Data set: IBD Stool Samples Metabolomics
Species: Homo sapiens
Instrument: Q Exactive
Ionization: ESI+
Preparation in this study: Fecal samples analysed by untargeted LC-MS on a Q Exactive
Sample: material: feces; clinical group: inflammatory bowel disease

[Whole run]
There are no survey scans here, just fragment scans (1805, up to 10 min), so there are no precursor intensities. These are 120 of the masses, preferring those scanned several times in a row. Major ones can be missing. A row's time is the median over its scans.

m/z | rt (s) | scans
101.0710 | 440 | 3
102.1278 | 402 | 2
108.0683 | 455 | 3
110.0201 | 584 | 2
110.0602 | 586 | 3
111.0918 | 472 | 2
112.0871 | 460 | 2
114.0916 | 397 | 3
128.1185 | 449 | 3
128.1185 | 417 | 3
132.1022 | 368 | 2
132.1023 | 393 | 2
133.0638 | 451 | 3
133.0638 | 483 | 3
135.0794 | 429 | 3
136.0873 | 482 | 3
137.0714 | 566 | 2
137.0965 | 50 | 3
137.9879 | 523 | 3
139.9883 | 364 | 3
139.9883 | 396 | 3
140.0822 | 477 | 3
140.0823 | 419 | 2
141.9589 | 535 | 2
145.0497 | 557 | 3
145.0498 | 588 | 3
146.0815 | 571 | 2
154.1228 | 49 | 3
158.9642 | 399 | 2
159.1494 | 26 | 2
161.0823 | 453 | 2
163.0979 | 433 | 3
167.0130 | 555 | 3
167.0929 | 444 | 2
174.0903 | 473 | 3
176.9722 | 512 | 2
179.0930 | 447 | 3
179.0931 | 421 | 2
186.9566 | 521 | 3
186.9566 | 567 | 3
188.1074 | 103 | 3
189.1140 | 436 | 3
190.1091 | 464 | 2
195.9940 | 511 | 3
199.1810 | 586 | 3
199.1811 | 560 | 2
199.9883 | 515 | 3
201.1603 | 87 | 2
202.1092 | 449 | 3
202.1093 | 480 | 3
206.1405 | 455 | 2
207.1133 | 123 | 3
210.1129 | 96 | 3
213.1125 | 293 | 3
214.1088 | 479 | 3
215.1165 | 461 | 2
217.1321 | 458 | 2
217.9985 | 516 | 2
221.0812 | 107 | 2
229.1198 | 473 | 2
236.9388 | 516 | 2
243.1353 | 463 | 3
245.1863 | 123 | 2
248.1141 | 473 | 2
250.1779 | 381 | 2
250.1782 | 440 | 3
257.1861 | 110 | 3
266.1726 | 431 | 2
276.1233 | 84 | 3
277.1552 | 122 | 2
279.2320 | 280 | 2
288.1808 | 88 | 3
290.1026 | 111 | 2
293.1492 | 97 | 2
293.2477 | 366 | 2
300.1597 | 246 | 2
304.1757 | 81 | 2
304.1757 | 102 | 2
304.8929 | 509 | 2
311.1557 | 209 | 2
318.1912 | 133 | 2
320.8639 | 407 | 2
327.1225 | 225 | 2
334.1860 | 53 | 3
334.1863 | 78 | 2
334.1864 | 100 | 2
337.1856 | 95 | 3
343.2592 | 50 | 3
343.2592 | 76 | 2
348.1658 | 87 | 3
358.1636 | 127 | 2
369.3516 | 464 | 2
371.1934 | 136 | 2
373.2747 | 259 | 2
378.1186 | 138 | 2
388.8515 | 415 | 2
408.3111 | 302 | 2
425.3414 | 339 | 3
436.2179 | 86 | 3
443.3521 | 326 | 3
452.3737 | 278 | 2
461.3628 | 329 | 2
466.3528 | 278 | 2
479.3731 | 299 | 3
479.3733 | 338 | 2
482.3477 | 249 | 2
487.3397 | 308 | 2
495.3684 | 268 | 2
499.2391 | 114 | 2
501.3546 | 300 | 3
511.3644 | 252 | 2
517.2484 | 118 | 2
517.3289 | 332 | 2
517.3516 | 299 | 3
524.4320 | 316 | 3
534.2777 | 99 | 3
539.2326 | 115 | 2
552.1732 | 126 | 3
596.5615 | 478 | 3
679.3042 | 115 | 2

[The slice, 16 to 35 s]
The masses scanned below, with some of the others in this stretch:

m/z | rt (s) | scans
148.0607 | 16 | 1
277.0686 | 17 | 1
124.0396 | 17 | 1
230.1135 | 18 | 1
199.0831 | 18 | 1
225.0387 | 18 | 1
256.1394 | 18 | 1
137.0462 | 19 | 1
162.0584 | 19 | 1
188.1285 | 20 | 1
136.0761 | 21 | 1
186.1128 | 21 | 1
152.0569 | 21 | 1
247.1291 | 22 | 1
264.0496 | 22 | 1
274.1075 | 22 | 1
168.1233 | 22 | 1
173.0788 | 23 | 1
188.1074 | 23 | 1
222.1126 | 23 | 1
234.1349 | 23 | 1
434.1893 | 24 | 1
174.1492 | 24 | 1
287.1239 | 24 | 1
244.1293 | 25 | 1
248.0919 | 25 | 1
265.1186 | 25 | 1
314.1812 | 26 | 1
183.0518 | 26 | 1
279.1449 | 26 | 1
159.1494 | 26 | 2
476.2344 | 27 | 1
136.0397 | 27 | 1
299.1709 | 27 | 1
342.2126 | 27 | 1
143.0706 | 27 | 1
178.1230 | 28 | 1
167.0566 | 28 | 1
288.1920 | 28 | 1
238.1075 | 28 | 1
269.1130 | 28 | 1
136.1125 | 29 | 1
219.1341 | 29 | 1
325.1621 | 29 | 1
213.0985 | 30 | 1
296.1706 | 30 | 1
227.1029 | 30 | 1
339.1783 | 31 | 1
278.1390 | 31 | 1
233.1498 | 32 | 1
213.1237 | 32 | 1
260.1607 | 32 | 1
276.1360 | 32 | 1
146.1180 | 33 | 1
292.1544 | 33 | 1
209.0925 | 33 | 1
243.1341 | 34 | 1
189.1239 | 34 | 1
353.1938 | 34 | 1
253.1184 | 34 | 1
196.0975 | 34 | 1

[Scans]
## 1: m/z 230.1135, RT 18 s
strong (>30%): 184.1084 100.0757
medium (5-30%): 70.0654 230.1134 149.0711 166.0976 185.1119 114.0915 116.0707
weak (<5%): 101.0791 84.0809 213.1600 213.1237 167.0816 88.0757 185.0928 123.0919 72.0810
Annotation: Ion formula C9H16N3O4+; adduct and structure open. Confidence 0.96.
Peak assignments: 230.1134 = C9H16N3O4+ precursor | 184.1084 = C8H14N3O2+ (loss of CH2O2) | 166.0976 = C8H12N3O+ (loss of CH2O2 + H2O) | 149.0711 = C8H9N2O+ | 116.0707 = C5H10NO2+ | 114.0915 = C6H12NO+ | 100.0757 = C5H10NO+ | 70.0654 = C4H8N+

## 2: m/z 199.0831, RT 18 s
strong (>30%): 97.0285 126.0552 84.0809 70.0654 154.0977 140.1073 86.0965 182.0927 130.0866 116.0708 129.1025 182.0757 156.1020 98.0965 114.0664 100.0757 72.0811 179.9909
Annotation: Likely formula C7H10N4O3 ([M+H]+, ion C7H11N4O3+). A better scan would help confirm this. Confidence 0.89.
Peak assignments: 126.0552 = C6H8NO2+ (loss of CH3N3O) | 116.0708 = C5H10NO2+ (loss of C2HN3O) | 114.0664 = C4H8N3O+ (loss of C3H3NO2) | 100.0757 = C5H10NO+ (loss of C2HN3O2) | 97.0285 = C5H5O2+ | 84.0809 = C5H10N+ | 72.0811 = C4H10N+ | 70.0654 = C4H8N+
Ranked candidates for C7H10N4O3 [M+H]+: 5-Acetylamino-6-amino-3-methyluracil, CC(=O)Nc1c(N)[nH]c(=O)n(C)c1=O: 29% | 6-Amino-5-formamido-1,3-dimethyluracil, Cn1c(N)c(NC=O)c(=O)n(C)c1=O: 4% | not listed: 67%

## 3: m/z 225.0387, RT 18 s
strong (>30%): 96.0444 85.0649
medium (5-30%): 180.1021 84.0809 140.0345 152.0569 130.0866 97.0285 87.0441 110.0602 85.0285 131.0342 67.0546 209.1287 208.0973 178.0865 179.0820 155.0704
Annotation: Candidate ion formulas, none certain: C5H10ClN4O4+, score 0.08. By mass alone: 131.0342 C5H7O4+, 97.0285 C5H5O2+, 87.0441 C4H7O2+, 85.0649 C5H9O+, 85.0285 C4H5O2+, 67.0546 C5H7+.

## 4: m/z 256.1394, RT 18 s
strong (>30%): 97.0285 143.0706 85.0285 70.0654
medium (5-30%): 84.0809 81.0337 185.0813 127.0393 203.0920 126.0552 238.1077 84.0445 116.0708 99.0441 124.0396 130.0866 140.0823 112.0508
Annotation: Ion formula C9H22NO7+; adduct and structure open. Confidence 0.92.
Peak assignments: 203.0920 = C9H15O5+ (loss of 2 H2O + NH3) | 185.0813 = C9H13O4+ | 143.0706 = C7H11O3+ | 127.0393 = C6H7O3+ | 99.0441 = C5H7O2+ | 97.0285 = C5H5O2+ | 85.0285 = C4H5O2+ | 81.0337 = C5H5O+

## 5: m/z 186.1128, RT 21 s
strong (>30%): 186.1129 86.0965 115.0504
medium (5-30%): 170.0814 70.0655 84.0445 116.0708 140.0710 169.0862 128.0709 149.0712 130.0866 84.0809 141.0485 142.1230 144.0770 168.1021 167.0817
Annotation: Likely formula C9H15NO3 ([M+H]+, ion C9H16NO3+). Confidence 0.82.
Peak assignments: 186.1129 = C9H16NO3+ precursor | 170.0814 = C8H12NO3+ (loss of CH4) | 169.0862 = C9H13O3+ (loss of NH3) | 168.1021 = C9H14NO2+ (loss of H2O) | 142.1230 = C8H16NO+ (loss of CO2) | 140.0710 = C7H10NO2+ (loss of C2H6O) | 130.0866 = C6H12NO2+ (loss of C3H4O) | 128.0709 = C6H10NO2+ (loss of C3H6O) | 116.0708 = C5H10NO2+ (loss of C4H6O) | 86.0965 = C5H12N+ | 84.0809 = C5H10N+ | 84.0445 = C4H6NO+ | 70.0655 = C4H8N+

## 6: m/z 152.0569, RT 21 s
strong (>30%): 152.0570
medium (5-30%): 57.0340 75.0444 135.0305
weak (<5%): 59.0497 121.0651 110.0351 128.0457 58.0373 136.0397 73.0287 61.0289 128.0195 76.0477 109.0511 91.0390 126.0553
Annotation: Ion formula C5H6N5O+; adduct and structure open. Confidence 1.00.
Peak assignments: 152.0570 = C5H6N5O+ precursor | 135.0305 = C5H3N4O+ (loss of NH3) | 110.0351 = C4H4N3O+ (loss of CH2N2)

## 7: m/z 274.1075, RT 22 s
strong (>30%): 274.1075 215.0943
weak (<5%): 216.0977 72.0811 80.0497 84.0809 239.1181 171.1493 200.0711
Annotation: Level 4: C15H15NO4 | [M+H]+.
Peak assignments: 274.1075 = C15H16NO4+ precursor | 215.0943 = C13H13NO2+• | 72.0811 = C4H10N+

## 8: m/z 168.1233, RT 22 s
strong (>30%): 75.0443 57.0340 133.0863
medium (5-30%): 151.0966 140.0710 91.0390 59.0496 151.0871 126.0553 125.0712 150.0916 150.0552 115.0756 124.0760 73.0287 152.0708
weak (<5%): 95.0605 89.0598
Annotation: Likely formula C6H14O4 ([M+NH4]+, ion C6H18NO4+). Confidence 0.97.
Peak assignments: 151.0966 = C6H15O4+ (loss of NH3) | 133.0863 = C6H13O3+ (loss of H2O + NH3) | 115.0756 = C6H11O2+ (loss of 2 H2O + NH3) | 91.0390 = C3H7O3+ | 75.0443 = C3H7O2+ | 73.0287 = C3H5O2+ | 59.0496 = C3H7O+ | 57.0340 = C3H5O+

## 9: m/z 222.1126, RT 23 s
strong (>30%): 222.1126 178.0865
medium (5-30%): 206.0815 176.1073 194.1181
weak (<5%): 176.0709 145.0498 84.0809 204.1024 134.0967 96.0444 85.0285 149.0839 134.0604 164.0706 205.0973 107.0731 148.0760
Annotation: Likely formula C12H15NO3 ([M+H]+, ion C12H16NO3+). Confidence 0.73.
Peak assignments: 222.1126 = C12H16NO3+ precursor | 206.0815 = C11H12NO3+ (loss of CH4) | 204.1024 = C12H14NO2+ (loss of H2O) | 194.1181 = C11H16NO2+ (loss of CO) | 178.0865 = C10H12NO2+ (loss of C2H4O) | 176.1073 = C11H14NO+ (loss of CH2O2) | 176.0709 = C10H10NO2+ (loss of C2H6O) | 134.0967 = C9H12N+ (loss of C3H4O3) | 134.0604 = C8H8NO+ (loss of C4H8O2) | 96.0444 = C5H6NO+ | 85.0285 = C4H5O2+ | 84.0809 = C5H10N+

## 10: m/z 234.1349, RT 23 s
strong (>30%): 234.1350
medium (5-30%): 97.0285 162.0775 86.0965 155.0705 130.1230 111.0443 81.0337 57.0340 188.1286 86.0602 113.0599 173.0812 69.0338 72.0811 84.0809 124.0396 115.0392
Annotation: Ion formula probably C11H16N5O+. Another ion of the same compound would help confirm this.

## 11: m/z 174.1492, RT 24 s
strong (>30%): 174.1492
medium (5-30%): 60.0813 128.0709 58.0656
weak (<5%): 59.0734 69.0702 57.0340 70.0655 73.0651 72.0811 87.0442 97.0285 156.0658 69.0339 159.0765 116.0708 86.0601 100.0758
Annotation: Ion formula C9H20NO2+; adduct and structure open. Confidence 0.99.
Peak assignments: 174.1492 = C9H20NO2+ precursor | 116.0708 = C5H10NO2+ (loss of C4H10) | 100.0758 = C5H10NO+ (loss of C4H10O) | 87.0442 = C4H7O2+ (loss of C5H13N) | 86.0601 = C4H8NO+ (loss of C5H12O) | 73.0651 = C4H9O+ | 72.0811 = C4H10N+ | 70.0655 = C4H8N+ | 69.0702 = C5H9+ | 69.0339 = C4H5O+ | 60.0813 = C3H10N+ | 58.0656 = C3H8N+ | 57.0340 = C3H5O+

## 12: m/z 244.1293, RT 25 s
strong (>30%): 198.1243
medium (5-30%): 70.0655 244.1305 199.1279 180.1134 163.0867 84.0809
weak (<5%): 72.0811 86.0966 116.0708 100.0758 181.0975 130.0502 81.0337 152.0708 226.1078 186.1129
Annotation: Ion formula C10H18N3O4+; adduct and structure open. Confidence 0.99. Likely class: Carboxylic acids and derivatives.
Peak assignments: 244.1305 = C10H18N3O4+ precursor | 198.1243 = C9H16N3O2+ (loss of CH2O2) | 180.1134 = C9H14N3O+ (loss of CH2O2 + H2O) | 163.0867 = C9H11N2O+ | 86.0966 = C5H12N+ | 84.0809 = C5H10N+ | 72.0811 = C4H10N+ | 70.0655 = C4H8N+

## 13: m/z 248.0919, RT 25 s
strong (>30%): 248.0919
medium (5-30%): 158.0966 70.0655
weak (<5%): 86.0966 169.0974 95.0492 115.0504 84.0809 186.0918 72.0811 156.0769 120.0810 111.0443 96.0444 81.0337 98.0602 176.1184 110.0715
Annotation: Ion formula C13H14NO4+; adduct and structure open. Confidence 0.97.
Peak assignments: 248.0919 = C13H14NO4+ precursor | 186.0918 = C12H12NO+ (loss of CH2O3) | 158.0966 = C11H12N+ (loss of C2H2O4) | 120.0810 = C8H10N+ | 111.0443 = C6H7O2+ | 98.0602 = C5H8NO+ | 96.0444 = C5H6NO+ | 95.0492 = C6H7O+ | 84.0809 = C5H10N+ | 81.0337 = C5H5O+ | 70.0655 = C4H8N+

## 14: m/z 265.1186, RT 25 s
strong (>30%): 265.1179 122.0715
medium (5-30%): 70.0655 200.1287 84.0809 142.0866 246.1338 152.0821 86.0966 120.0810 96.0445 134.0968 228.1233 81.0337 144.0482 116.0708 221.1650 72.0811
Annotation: Ion formula probably C13H17N2O4+. Confidence 0.63.
Peak assignments: 265.1179 = C13H17N2O4+ precursor | 142.0866 = C7H12NO2+ | 134.0968 = C9H12N+ | 120.0810 = C8H10N+ | 116.0708 = C5H10NO2+ | 96.0445 = C5H6NO+ | 86.0966 = C5H12N+ | 84.0809 = C5H10N+ | 81.0337 = C5H5O+ | 72.0811 = C4H10N+ | 70.0655 = C4H8N+

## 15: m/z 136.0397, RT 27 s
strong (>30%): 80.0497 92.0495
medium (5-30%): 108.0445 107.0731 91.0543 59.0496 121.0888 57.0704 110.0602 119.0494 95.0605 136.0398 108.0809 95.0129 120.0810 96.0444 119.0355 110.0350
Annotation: Ion formula C7H6NO2+; adduct and structure open. Confidence 0.96.
Peak assignments: 136.0398 = C7H6NO2+ precursor | 108.0445 = C6H6NO+ (loss of CO) | 95.0129 = C5H3O2+ (loss of C2H3N) | 92.0495 = C6H6N+ (loss of CO2) | 80.0497 = C5H6N+ (loss of C2O2)
Ranked candidates for C7H5NO2 [M+H]+: 1H-pyrano[3,2-b]pyrrol-5-one, O=c1ccc2[nH]ccc2o1: 4% | 1H-pyrano[3,4-b]pyrrol-7-one, O=c1occc2cc[nH]c12: 4% | O=c1ccc2c[nH]cc2o1 (in silico): 3% | not listed: 89%

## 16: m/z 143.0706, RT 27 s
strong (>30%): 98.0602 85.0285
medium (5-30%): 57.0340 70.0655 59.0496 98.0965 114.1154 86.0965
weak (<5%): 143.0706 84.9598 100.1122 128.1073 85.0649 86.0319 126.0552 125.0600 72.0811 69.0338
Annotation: By mass alone: 98.0602 C5H8NO+, 85.0285 C4H5O2+, 70.0655 C4H8N+, 59.0496 C3H7O+, 57.0340 C3H5O+. Commonly read as 70.0655 (proline immonium), though other structures fit.

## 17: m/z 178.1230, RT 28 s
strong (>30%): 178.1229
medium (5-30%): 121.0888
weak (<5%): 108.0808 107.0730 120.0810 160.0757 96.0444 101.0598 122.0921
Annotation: Ion formula C11H16NO+; adduct and structure open. Confidence 0.95.
Peak assignments: 178.1229 = C11H16NO+ precursor | 121.0888 = C8H11N+• | 120.0810 = C8H10N+ (loss of C3H6O) | 108.0808 = C7H10N+ (loss of C4H6O) | 107.0730 = C7H9N+• | 96.0444 = C5H6NO+ (loss of C6H10)

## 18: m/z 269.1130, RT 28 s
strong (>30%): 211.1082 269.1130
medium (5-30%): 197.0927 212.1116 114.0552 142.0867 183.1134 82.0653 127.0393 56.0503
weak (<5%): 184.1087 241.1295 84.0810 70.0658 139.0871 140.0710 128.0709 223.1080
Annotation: Likely formula C12H16N2O5 ([M+H]+, ion C12H17N2O5+). Confidence 0.87.
Peak assignments: 269.1130 = C12H17N2O5+ precursor | 211.1082 = C10H15N2O3+ (loss of C2H2O2) | 197.0927 = C9H13N2O3+ (loss of C3H4O2) | 183.1134 = C9H15N2O2+ (loss of C3H2O3) | 142.0867 = C7H12NO2+ | 127.0393 = C6H7O3+ | 114.0552 = C5H8NO2+ | 84.0810 = C5H10N+ | 82.0653 = C5H8N+ | 56.0503 = C3H6N+

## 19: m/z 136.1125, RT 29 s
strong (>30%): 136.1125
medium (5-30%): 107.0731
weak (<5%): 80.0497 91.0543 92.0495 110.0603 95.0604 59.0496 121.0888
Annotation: Ion formula C9H14N+; adduct and structure open. Confidence 1.00.
Peak assignments: 136.1125 = C9H14N+ precursor | 107.0731 = C7H9N+• | 92.0495 = C6H6N+ (loss of C3H8) | 91.0543 = C7H7+ (loss of C2H7N) | 80.0497 = C5H6N+ (loss of C4H8)

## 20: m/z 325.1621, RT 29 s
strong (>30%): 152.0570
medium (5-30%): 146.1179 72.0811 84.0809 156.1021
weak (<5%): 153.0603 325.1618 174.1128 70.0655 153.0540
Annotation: Level 2: Valacyclovir | C13H20N6O4 | [M+H]+ | C(COC(=O)C(N)C(C)C)OCn1cnc2c(=O)nc(N)[nH]c21. Belongs to Organic acids and derivatives > Carboxylic acids and derivatives.
Peak assignments: 325.1618 = C13H21N6O4+ precursor | 174.1128 = C8H16NO3+ | 156.1021 = C8H14NO2+ | 152.0570 = C5H6N5O+ protonated guanine | 146.1179 = C7H16NO2+ | 84.0809 = C5H10N+ | 72.0811 = C4H10N+ valine immonium

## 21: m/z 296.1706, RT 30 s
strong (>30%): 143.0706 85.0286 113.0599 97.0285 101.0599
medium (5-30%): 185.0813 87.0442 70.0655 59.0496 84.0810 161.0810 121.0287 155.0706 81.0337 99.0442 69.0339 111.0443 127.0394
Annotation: Ion formula C12H26NO7+; adduct and structure open. Confidence 0.93.
Peak assignments: 185.0813 = C9H13O4+ | 161.0810 = C7H13O4+ | 155.0706 = C8H11O3+ | 143.0706 = C7H11O3+ | 127.0394 = C6H7O3+ | 121.0287 = C7H5O2+ | 113.0599 = C6H9O2+ | 111.0443 = C6H7O2+ | 101.0599 = C5H9O2+ | 99.0442 = C5H7O2+ | 97.0285 = C5H5O2+ | 87.0442 = C4H7O2+ | 85.0286 = C4H5O2+ | 81.0337 = C5H5O+ | 69.0339 = C4H5O+ | 59.0496 = C3H7O+

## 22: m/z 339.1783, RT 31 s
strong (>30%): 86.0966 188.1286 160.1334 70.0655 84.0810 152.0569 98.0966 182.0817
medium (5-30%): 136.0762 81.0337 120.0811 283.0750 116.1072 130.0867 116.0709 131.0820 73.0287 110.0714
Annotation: Ion formula probably C14H23N6O4+. Confidence 0.58.
Peak assignments: 188.1286 = C9H18NO3+ | 182.0817 = C9H12NO3+ | 160.1334 = C8H18NO2+ | 152.0569 = C5H6N5O+ | 136.0762 = C8H10NO+ | 131.0820 = C5H11N2O2+ | 130.0867 = C6H12NO2+ | 120.0811 = C8H10N+ | 116.1072 = C6H14NO+ | 116.0709 = C5H10NO2+ | 110.0714 = C5H8N3+ | 98.0966 = C6H12N+ | 86.0966 = C5H12N+ | 84.0810 = C5H10N+ | 81.0337 = C5H5O+ | 73.0287 = C3H5O2+ | 70.0655 = C4H8N+
Ranked candidates for C14H22N6O4 [M+H]+: CCC(C)C(N)C(=O)OCCOCn1cnc2c(=O)[nH]c(N)nc21: 23% | CNC(C(=O)OCCOCn1cnc2c(=O)[nH]c(N)nc21)C(C)C: 20% | CC(C)CC(N)C(=O)OCCOCn1cnc2c(=O)[nH]c(N)nc21: 9% | not listed: 48%

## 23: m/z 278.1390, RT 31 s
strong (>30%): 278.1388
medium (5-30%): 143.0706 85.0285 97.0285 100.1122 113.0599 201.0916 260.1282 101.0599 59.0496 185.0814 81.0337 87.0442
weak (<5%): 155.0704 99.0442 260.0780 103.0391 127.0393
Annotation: Likely formula C15H19NO4 ([M+H]+, ion C15H20NO4+). Confidence 0.77.
Peak assignments: 278.1388 = C15H20NO4+ precursor | 260.1282 = C15H18NO3+ (loss of H2O) | 201.0916 = C13H13O2+ (loss of C2H7NO2) | 185.0814 = C9H13O4+ (loss of C6H7N) | 155.0704 = C8H11O3+ | 143.0706 = C7H11O3+ | 127.0393 = C6H7O3+ | 113.0599 = C6H9O2+ | 103.0391 = C4H7O3+ | 101.0599 = C5H9O2+ | 100.1122 = C6H14N+ | 99.0442 = C5H7O2+ | 97.0285 = C5H5O2+ | 87.0442 = C4H7O2+ | 85.0285 = C4H5O2+ | 81.0337 = C5H5O+ | 59.0496 = C3H7O+

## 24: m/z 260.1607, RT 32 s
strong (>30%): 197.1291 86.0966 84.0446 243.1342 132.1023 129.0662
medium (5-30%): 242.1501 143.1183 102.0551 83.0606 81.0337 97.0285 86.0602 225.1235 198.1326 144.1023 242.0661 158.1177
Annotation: Level 3: related to the [M+H]+ ion of gamma-Glutamylleucine, CC(C)CC(NC(=O)CCC(N)C(=O)O)C(=O)O, with +HN -O (-0.9840 Da). (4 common, 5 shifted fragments) Likely C11H21N3O4, observed as [M+H]+. The scaffold is a hypothesis.
Peak assignments: 243.1342 = C11H19N2O4+ (loss of NH3) | 242.1501 = C11H20N3O3+ (loss of H2O) | 197.1291 = C10H17N2O2+ (loss of CH5NO2) | 132.1023 = C6H14NO2+ | 129.0662 = C5H9N2O2+ | 102.0551 = C4H8NO2+ | 86.0966 = C5H12N+ | 86.0602 = C4H8NO+ | 84.0446 = C4H6NO+ | 83.0606 = C4H7N2+

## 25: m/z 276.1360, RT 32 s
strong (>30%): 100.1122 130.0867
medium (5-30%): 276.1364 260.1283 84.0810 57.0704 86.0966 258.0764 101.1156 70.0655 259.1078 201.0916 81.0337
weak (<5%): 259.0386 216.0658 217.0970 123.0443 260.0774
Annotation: Candidate ion formulas, none certain: C12H23NO4P+, score 0.48. By mass alone: 130.0867 C6H12NO2+, 100.1122 C6H14N+, 86.0966 C5H12N+, 84.0810 C5H10N+, 81.0337 C5H5O+, 70.0655 C4H8N+, 57.0704 C4H9+.

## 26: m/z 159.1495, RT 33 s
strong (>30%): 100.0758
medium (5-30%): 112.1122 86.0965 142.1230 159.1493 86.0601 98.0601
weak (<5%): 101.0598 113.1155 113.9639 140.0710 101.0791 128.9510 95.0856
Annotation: Likely formula C8H18N2O ([M+H]+, ion C8H19N2O+). Confidence 0.88.
Peak assignments: 159.1493 = C8H19N2O+ precursor | 142.1230 = C8H16NO+ (loss of NH3) | 112.1122 = C7H14N+ (loss of CH5NO) | 100.0758 = C5H10NO+ (loss of C3H9N) | 86.0965 = C5H12N+ (loss of C3H7NO) | 86.0601 = C4H8NO+ (loss of C4H11N)

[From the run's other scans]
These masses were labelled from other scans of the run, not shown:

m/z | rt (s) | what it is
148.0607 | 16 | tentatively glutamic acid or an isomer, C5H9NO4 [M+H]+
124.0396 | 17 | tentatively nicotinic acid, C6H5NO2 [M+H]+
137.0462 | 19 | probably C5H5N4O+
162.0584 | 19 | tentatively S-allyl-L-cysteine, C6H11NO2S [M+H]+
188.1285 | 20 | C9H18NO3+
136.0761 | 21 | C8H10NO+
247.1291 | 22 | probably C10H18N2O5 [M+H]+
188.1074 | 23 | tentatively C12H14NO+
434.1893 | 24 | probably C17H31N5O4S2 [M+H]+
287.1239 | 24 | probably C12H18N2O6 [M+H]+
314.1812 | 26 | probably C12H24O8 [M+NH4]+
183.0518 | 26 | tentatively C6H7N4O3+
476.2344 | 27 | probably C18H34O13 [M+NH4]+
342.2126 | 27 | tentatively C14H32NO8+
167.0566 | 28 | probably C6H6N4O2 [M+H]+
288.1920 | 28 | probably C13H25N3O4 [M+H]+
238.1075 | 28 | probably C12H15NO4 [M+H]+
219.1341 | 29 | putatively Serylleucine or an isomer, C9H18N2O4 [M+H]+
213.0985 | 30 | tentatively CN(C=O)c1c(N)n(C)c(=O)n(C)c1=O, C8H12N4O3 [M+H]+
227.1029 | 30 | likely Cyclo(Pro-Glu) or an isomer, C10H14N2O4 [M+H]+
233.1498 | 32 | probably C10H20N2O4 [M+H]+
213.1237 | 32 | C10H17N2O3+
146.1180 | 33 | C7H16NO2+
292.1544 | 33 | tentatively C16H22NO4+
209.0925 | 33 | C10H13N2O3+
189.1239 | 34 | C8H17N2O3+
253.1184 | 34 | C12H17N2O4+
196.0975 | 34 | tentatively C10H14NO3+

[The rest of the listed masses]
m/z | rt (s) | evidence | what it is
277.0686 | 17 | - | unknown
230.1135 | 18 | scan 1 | C9H16N3O4+
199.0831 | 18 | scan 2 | probably C7H10N4O3 [M+H]+
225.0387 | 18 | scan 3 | unknown
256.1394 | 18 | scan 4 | C9H22NO7+
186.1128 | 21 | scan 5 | probably C9H15NO3 [M+H]+
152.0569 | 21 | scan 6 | C5H6N5O+
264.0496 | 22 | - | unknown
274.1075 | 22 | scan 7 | probably C15H15NO4 [M+H]+
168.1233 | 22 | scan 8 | probably C6H14O4 [M+NH4]+
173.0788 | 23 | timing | probably [M+Na]+ of the molecule that gives 168.1233 (C6H14O4)
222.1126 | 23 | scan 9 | probably C12H15NO3 [M+H]+
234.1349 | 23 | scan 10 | tentatively C11H16N5O+
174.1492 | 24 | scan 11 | C9H20NO2+
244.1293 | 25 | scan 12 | C10H18N3O4+
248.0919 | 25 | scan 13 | C13H14NO4+
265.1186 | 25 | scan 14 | tentatively C13H17N2O4+
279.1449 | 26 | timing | probably [M+H-H2O]+ of the molecule that gives 314.1812 (C12H24O8)
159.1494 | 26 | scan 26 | probably C8H18N2O [M+H]+
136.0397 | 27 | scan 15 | C7H6NO2+
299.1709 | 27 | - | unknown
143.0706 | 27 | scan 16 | unknown
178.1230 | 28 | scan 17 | C11H16NO+
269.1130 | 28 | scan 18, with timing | probably [M+H-H2O]+ of the molecule that gives 287.1239 (C12H18N2O6)
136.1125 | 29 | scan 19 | C9H14N+
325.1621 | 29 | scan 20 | putatively Valacyclovir, C13H20N6O4 [M+H]+
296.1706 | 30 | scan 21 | C12H26NO7+
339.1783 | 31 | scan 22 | tentatively C14H23N6O4+
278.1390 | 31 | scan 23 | probably C15H19NO4 [M+H]+
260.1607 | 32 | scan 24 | probably C11H21N3O4 [M+H]+
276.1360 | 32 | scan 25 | unknown
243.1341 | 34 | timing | probably [M+H-NH3]+ of the molecule that gives 260.1607 (C11H21N3O4)
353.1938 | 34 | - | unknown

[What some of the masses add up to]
- At 22 s, 2 masses probably come from one molecule, C6H14O4: 168.1233 [M+NH4]+ and 173.0788 [M+Na]+.
- At 24 s, 2 masses probably come from one molecule, C12H18N2O6: 287.1239 [M+H]+ and 269.1130 [M+H-H2O]+.
- At 26 s, 2 masses probably come from one molecule, C12H24O8: 314.1812 [M+NH4]+ and 279.1449 [M+H-H2O]+.
- At 32 s, 2 masses probably come from one molecule, C11H21N3O4: 260.1607 [M+H]+ and 243.1341 [M+H-NH3]+.